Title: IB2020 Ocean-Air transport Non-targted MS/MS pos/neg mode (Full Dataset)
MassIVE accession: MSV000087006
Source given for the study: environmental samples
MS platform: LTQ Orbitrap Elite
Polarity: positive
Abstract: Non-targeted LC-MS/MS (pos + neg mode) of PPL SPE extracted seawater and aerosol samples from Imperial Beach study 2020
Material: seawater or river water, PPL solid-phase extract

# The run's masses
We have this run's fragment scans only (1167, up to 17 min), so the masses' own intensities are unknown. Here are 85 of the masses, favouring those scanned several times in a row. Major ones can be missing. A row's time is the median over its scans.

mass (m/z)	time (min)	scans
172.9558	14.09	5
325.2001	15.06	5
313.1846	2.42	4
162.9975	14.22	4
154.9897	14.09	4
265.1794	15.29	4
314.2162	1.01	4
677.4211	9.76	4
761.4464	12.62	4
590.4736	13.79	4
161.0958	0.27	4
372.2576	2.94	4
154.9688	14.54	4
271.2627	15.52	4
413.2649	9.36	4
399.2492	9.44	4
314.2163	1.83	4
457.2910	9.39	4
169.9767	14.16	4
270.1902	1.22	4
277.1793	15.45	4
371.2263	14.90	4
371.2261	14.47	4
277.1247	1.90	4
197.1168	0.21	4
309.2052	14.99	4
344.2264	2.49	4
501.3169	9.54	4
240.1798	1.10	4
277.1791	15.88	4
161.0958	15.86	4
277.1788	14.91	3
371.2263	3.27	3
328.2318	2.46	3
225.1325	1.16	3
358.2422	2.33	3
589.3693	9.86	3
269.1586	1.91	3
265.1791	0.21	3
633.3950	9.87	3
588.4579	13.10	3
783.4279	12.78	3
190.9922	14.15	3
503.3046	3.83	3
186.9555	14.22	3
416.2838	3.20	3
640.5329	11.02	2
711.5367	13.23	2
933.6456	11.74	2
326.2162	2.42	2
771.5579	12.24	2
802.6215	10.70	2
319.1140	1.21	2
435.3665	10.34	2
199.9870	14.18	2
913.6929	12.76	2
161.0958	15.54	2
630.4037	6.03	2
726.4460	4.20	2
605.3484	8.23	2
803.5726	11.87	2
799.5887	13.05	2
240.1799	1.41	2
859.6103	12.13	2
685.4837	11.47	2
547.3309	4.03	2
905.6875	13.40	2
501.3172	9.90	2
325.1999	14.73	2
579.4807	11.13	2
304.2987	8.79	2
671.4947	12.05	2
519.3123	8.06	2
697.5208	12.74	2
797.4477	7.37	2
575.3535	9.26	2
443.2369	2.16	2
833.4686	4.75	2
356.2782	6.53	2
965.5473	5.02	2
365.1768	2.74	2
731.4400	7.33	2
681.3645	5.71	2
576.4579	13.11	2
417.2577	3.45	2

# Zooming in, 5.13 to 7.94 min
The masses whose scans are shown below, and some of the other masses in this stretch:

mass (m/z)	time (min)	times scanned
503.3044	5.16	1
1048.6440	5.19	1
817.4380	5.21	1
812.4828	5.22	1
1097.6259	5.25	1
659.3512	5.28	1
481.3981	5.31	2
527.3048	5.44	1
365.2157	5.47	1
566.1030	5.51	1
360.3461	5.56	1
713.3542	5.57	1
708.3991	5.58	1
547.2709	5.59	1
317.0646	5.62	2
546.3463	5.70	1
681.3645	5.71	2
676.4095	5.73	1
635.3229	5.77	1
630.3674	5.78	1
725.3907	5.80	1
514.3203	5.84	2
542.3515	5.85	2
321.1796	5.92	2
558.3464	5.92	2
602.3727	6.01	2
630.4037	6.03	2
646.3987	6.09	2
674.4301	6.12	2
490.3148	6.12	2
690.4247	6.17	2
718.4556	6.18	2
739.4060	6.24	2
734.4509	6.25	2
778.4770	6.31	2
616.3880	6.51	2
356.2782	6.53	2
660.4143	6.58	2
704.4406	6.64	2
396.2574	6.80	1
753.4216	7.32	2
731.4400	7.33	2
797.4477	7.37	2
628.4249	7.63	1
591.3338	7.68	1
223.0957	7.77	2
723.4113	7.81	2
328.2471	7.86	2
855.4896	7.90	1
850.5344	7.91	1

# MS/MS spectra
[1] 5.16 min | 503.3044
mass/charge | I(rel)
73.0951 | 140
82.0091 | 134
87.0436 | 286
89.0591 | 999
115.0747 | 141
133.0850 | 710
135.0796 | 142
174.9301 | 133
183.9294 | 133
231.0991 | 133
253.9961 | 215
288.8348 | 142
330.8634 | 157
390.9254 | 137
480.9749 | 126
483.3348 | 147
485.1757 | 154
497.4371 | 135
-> Likely undecaethylene glycol, OCCOCCOCCOCCOCCOCCOCCOCCOCCOCCOCCO (C22H46O12, [M+H]+).
Annotated peaks:
  87.0436 C4H7O2+
  89.0591 C4H9O2+ (*CCOCCO)
  115.0747 C6H11O2+
  133.0850 C6H13O3+ (*CCOCCOCCO)
  135.0796 C9H11O+
  231.0991 C14H15O3+
Ranked candidates for C22H46O12 [M+H]+:
  83% undecaethylene glycol, OCCOCCOCCOCCOCCOCCOCCOCCOCCOCCOCCO
  17% not listed

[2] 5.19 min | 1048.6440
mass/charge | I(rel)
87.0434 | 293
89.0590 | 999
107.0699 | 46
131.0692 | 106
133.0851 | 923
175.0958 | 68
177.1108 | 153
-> [M+NH4]+ of C46H94O24; best candidate, uncertain: OCCOCCOCCOCCOCCOCCOCCOCCOCCOCCOCCOCCOCCOCCOCCOCCOCCOCCOCCOCCOCCOCCOCCO.
Annotated peaks:
  87.0434 C4H7O2+
  89.0590 C4H9O2+
  107.0699 C4H11O3+
  131.0692 C6H11O3+
  133.0851 C6H13O3+
  175.0958 C8H15O4+
  177.1108 C8H17O4+
Ranked candidates for C46H94O24 [M+NH4]+:
  66% OCCOCCOCCOCCOCCOCCOCCOCCOCCOCCOCCOCCOCCOCCOCCOCCOCCOCCOCCOCCOCCOCCOCCO
  34% not listed

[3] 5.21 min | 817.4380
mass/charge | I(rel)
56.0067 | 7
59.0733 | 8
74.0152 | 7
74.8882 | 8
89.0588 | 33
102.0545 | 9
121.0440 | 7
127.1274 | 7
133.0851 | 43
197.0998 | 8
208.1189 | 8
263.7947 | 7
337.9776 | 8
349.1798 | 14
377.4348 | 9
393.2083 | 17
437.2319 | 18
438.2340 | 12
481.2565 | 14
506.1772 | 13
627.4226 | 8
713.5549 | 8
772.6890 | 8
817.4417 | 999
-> By mass alone: 133.0851 C6H13O3+, 102.0545 C4H8NO2+, 89.0588 C4H9O2+. Often a marker: 133.0851 (polyethylene glycol unit), 89.0588 (polyethylene glycol unit); isomers are possible.

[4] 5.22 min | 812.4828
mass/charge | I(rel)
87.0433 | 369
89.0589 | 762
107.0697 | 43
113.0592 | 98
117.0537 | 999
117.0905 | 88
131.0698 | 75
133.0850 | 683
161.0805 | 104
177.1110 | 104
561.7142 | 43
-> [M+NH4]+ of C35H70O19; best candidate, uncertain: COC(=O)COCCOCCOCCOCCOCCOCCOCCOCCOCCOCCOCCOCCOCCOCCOCCOCCO. Likely class: Carboxylic acids and derivatives.
Annotated peaks:
  87.0433 C4H7O2+
  89.0589 C4H9O2+
  107.0697 C4H11O3+
  113.0592 C6H9O2+
  117.0537 C5H9O3+
  117.0905 C6H13O2+
  131.0698 C6H11O3+
  133.0850 C6H13O3+
  161.0805 C7H13O4+
  177.1110 C8H17O4+
Ranked candidates for C35H70O19 [M+NH4]+:
  63% COC(=O)COCCOCCOCCOCCOCCOCCOCCOCCOCCOCCOCCOCCOCCOCCOCCOCCO
  4% O=C(O)CCOCCOCCOCCOCCOCCOCCOCCOCCOCCOCCOCCOCCOCCOCCOCCOCCO
  33% not listed

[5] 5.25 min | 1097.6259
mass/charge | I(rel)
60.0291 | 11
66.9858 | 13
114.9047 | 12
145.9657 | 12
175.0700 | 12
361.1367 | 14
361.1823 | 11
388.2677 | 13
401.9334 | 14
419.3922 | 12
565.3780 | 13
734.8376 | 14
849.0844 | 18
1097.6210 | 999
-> Tentative composition C48H98NaO25+. Another ion of the same compound would help confirm this.

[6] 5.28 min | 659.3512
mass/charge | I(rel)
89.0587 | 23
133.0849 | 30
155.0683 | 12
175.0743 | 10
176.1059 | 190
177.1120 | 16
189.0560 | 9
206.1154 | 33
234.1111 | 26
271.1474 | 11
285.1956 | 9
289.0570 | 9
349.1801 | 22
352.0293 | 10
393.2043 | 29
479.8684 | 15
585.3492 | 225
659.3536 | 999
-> Losses from the precursor: C2H2O3 to 585.3492. By mass alone: 133.0849 C6H13O3+, 89.0587 C4H9O2+.

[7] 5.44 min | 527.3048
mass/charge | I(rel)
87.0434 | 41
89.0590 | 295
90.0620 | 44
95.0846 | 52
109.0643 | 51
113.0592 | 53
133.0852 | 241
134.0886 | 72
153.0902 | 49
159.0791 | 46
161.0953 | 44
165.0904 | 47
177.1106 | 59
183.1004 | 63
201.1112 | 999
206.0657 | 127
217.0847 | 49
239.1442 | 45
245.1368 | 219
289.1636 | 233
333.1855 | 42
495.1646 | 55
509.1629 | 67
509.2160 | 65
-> [M+H]+ of C24H46O12; best candidate, uncertain: O=C(CCCCCCC(=O)OCCOCCOCCOCCO)OCCOCCOCCOCCO.
Annotated peaks:
  87.0434 C4H7O2+
  89.0590 C4H9O2+
  95.0846 C7H11+
  109.0643 C7H9O+
  113.0592 C6H9O2+
  133.0852 C6H13O3+
  153.0902 C9H13O2+
  159.0791 C11H11O+
  161.0953 C11H13O+
  165.0904 C10H13O2+
  177.1106 C8H17O4+
  183.1004 C10H15O3+
  201.1112 C10H17O4+
  217.0847 C13H13O3+
  245.1368 C12H21O5+
Ranked candidates for C24H46O12 [M+H]+:
  69% O=C(CCCCCCC(=O)OCCOCCOCCOCCO)OCCOCCOCCOCCO
  31% not listed

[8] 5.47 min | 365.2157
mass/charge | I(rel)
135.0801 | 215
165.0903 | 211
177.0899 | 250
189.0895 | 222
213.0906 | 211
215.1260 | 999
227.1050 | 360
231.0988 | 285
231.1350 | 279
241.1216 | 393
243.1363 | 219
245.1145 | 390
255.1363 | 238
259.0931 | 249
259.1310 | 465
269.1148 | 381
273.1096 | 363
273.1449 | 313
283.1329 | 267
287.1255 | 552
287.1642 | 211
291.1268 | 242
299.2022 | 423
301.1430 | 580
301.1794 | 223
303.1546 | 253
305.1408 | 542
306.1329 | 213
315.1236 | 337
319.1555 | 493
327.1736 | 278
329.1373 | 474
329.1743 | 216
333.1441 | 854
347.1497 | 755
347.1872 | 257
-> Likely formula C17H32O8 ([M+H]+, ion C17H33O8+).

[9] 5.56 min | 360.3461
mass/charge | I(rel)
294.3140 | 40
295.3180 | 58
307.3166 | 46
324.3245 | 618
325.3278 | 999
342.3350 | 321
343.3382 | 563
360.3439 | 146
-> Ion formula C21H46NO3+; adduct and structure open. A better scan would help confirm this.

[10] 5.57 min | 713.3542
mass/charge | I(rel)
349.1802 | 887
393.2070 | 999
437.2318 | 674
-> Tentatively COC(=O)COCCOCCOCCOCCOCCOCCOCCOCCOCCOCCOCCOCCOCC(=O)OC or a related isomer (C30H58O17, [M+Na]+). Another ion of the same compound would help confirm this.
Annotated peaks:
  349.1802 C14H30NaO8+
  393.2070 C16H34NaO9+
  437.2318 C18H38NaO10+

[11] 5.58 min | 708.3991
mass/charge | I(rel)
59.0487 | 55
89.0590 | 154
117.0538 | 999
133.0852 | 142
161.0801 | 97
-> Elutes with scan 10, and the two masses fit one molecule, C30H58O17, as [M+Na]+ there and [M+NH4]+ here. Tentatively COC(=O)COCCOCCOCCOCCOCCOCCOCCOCCOCCOCCOCCOCCOCC(=O)OC or a related isomer (C30H58O17, [M+NH4]+). Likely class: Carboxylic acids and derivatives.
Annotated peaks:
  59.0487 C3H7O+
  89.0590 C4H9O2+
  117.0538 C5H9O3+
  133.0852 C6H13O3+
  161.0801 C7H13O4+
Ranked candidates for C30H58O17 [M+NH4]+:
  41% COC(=O)COCCOCCOCCOCCOCCOCCOCCOCCOCCOCCOCCOCCOCC(=O)OC
  30% O=C(O)CCOCCOCCOCCOCCOCCOCCOCCOCCOCCOCCOCCOCCOCCC(=O)O
  29% not listed

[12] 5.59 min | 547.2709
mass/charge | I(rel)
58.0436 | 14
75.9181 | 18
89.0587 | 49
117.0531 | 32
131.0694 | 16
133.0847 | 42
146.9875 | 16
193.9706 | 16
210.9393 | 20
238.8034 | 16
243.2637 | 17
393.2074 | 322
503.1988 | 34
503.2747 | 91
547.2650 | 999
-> By mass alone: 133.0847 C6H13O3+, 89.0587 C4H9O2+. Often a marker: 89.0587 (polyethylene glycol unit); isomers are possible.

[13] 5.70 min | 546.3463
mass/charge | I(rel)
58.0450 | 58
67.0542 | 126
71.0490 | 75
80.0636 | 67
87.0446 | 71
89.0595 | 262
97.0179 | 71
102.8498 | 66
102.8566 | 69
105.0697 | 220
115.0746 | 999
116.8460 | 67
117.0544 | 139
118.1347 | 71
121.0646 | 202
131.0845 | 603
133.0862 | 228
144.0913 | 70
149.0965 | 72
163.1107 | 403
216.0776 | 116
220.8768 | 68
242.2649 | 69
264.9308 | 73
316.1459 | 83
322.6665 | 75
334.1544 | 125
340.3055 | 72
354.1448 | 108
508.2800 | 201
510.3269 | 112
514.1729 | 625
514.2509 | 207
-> Likely formula C24H48O12 ([M+NH4]+, ion C24H52NO12+). A better scan would help confirm this.
Annotated peaks:
  67.0542 C5H7+
  71.0490 C4H7O+
  89.0595 C4H9O2+
  105.0697 C8H9+
  115.0746 C6H11O2+
  117.0544 C5H9O3+
  121.0646 C8H9O+
  131.0845 C10H11+
  163.1107 C11H15O+
Ranked candidates for C24H48O12 [M+NH4]+:
  30% CC(C)C(=O)OCCOCCOCCOCCOCCOCCOCCOCCOCCOCCO
  8% CCCC(=O)OCCOCCOCCOCCOCCOCCOCCOCCOCCOCCO (in silico)
  4% C=COCCOCCOCCOCCOCCOCCOCCOCCOCCOCCOCCO
  58% not listed

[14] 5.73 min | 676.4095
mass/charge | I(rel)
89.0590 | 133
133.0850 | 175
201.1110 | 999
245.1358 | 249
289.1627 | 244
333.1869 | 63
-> Likely formula C30H58O15 ([M+NH4]+, ion C30H62NO15+).
Annotated peaks:
  89.0590 C4H9O2+
  133.0850 C6H13O3+
  201.1110 C10H17O4+
  245.1358 C12H21O5+
  289.1627 C14H25O6+
Ranked candidates for C30H58O15 [M+NH4]+:
  7% O=C(O)CCCCCCC(=O)OCCOCCOCCOCCOCCOCCOCCOCCOCCOCCOCCO (in silico)
  4% O=C(CCCCCCC(=O)OCCOCCOCCOCCOCCOCCO)OCCOCCOCCOCCOCCO (in silico)
  89% not listed

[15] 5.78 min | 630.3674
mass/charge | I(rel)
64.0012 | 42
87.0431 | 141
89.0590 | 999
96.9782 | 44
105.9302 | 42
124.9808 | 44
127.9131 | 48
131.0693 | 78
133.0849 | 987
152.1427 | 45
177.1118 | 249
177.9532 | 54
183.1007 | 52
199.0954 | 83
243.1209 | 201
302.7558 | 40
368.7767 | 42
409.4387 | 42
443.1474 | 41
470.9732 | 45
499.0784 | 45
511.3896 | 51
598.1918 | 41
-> Tentative composition C28H56NO14+.
Annotated peaks:
  87.0431 C4H7O2+
  89.0590 C4H9O2+
  131.0693 C6H11O3+
  133.0849 C6H13O3+
  152.1427 C10H18N+
  177.1118 C8H17O4+
  183.1007 C10H15O3+
  199.0954 C10H15O4+
  243.1209 C12H19O5+

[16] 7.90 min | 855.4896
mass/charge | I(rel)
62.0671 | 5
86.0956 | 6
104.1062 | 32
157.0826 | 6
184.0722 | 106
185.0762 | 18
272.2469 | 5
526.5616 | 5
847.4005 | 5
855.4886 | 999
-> By mass alone: 104.1062 C5H14NO+, 86.0956 C5H12N+. Often a marker: 104.1062 (choline); isomers are possible.

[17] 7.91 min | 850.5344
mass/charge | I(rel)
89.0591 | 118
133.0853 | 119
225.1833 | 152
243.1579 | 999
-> By mass alone: 133.0853 C6H13O3+, 89.0591 C4H9O2+.

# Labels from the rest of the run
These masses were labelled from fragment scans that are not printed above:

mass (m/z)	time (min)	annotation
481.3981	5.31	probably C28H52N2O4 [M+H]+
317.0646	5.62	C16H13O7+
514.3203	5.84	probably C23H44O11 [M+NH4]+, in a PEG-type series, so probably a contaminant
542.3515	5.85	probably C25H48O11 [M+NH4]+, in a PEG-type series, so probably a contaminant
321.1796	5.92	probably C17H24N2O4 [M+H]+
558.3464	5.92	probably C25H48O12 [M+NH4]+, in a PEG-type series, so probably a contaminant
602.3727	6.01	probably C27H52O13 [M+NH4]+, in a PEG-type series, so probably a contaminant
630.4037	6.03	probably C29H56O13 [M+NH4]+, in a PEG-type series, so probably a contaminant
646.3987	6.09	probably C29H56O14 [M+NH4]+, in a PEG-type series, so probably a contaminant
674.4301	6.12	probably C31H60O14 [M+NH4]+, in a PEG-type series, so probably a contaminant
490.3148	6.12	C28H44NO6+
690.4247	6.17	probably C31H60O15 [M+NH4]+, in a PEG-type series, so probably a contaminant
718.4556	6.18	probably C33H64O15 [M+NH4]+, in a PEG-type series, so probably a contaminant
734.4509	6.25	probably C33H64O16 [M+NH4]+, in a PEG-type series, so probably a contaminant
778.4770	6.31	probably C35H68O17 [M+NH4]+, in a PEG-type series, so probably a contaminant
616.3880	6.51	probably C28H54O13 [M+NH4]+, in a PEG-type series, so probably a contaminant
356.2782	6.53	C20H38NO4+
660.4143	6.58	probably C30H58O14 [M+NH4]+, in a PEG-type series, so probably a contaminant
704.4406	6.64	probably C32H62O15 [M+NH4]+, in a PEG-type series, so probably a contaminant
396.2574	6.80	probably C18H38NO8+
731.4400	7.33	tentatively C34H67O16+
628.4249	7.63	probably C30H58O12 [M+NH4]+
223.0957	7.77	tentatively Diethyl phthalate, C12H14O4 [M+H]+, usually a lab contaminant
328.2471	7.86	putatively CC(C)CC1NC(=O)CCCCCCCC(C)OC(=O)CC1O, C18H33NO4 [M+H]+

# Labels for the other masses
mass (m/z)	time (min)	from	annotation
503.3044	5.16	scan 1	likely undecaethylene glycol, C22H46O12 [M+H]+, usually a lab contaminant
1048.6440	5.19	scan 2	tentatively OCCOCCOCCOCCOCCOCCOCCOCCOCCOCCOCCOCCOCCOCCOCCOCCOCCOCCOCCOCCOCCOCCOCCO, C46H94O24 [M+NH4]+, usually a lab contaminant
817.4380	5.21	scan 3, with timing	probably [M+Na]+ of the molecule that gives 812.4828 (C35H70O19), usually a lab contaminant
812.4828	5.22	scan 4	tentatively COC(=O)COCCOCCOCCOCCOCCOCCOCCOCCOCCOCCOCCOCCOCCOCCOCCOCCO, C35H70O19 [M+NH4]+, usually a lab contaminant
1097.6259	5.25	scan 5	tentatively C48H98NaO25+, in a PEG-type series, so probably a contaminant
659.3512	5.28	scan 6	unlabelled
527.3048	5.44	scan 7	tentatively O=C(CCCCCCC(=O)OCCOCCOCCOCCO)OCCOCCOCCOCCO, C24H46O12 [M+H]+, usually a lab contaminant
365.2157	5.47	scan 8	probably C17H32O8 [M+H]+
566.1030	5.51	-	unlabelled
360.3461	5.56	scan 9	probably C21H46NO3+
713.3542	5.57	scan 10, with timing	probably [M+Na]+ of the molecule that gives 708.3991 (C30H58O17), usually a lab contaminant
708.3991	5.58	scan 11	tentatively COC(=O)COCCOCCOCCOCCOCCOCCOCCOCCOCCOCCOCCOCCOCC(=O)OC or an isomer, C30H58O17 [M+NH4]+, usually a lab contaminant
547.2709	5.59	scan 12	unlabelled
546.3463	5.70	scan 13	probably C24H48O12 [M+NH4]+
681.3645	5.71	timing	probably [M+Na]+ of the molecule that gives 676.4095 (C30H58O15), in a PEG-type series, so probably a contaminant
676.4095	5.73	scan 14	probably C30H58O15 [M+NH4]+, in a PEG-type series, so probably a contaminant
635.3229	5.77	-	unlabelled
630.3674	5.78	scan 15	tentatively C28H56NO14+
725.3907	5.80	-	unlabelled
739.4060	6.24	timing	probably [M+Na]+ of the molecule that gives 734.4509 (C33H64O16), in a PEG-type series, so probably a contaminant
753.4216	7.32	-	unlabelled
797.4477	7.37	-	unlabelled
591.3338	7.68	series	probably an ethoxylated polymer, in a series with steps of C2H4O
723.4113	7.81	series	probably an ethoxylated polymer, in a series with steps of C2H4O
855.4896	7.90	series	probably an ethoxylated polymer, in a series with steps of C2H4O
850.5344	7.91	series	probably an ethoxylated polymer, in a series with steps of C2H4O

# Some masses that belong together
- At 5.22 min, 2 masses probably come from one molecule, tentatively COC(=O)COCCOCCOCCOCCOCCOCCOCCOCCOCCOCCOCCOCCOCCOCCOCCOCCO (C35H70O19), usually a lab contaminant: 812.4828 [M+NH4]+ and 817.4380 [M+Na]+.
- At 5.58 min, 2 masses probably come from one molecule, tentatively COC(=O)COCCOCCOCCOCCOCCOCCOCCOCCOCCOCCOCCOCCOCC(=O)OC or an isomer (C30H58O17), usually a lab contaminant: 708.3991 [M+NH4]+ and 713.3542 [M+Na]+.
- At 5.73 min, 2 masses probably come from one molecule, C30H58O15, in a PEG-type series, so probably a contaminant: 676.4095 [M+NH4]+ and 681.3645 [M+Na]+.
- At 6.25 min, 2 masses probably come from one molecule, C33H64O16, in a PEG-type series, so probably a contaminant: 734.4509 [M+NH4]+ and 739.4060 [M+Na]+.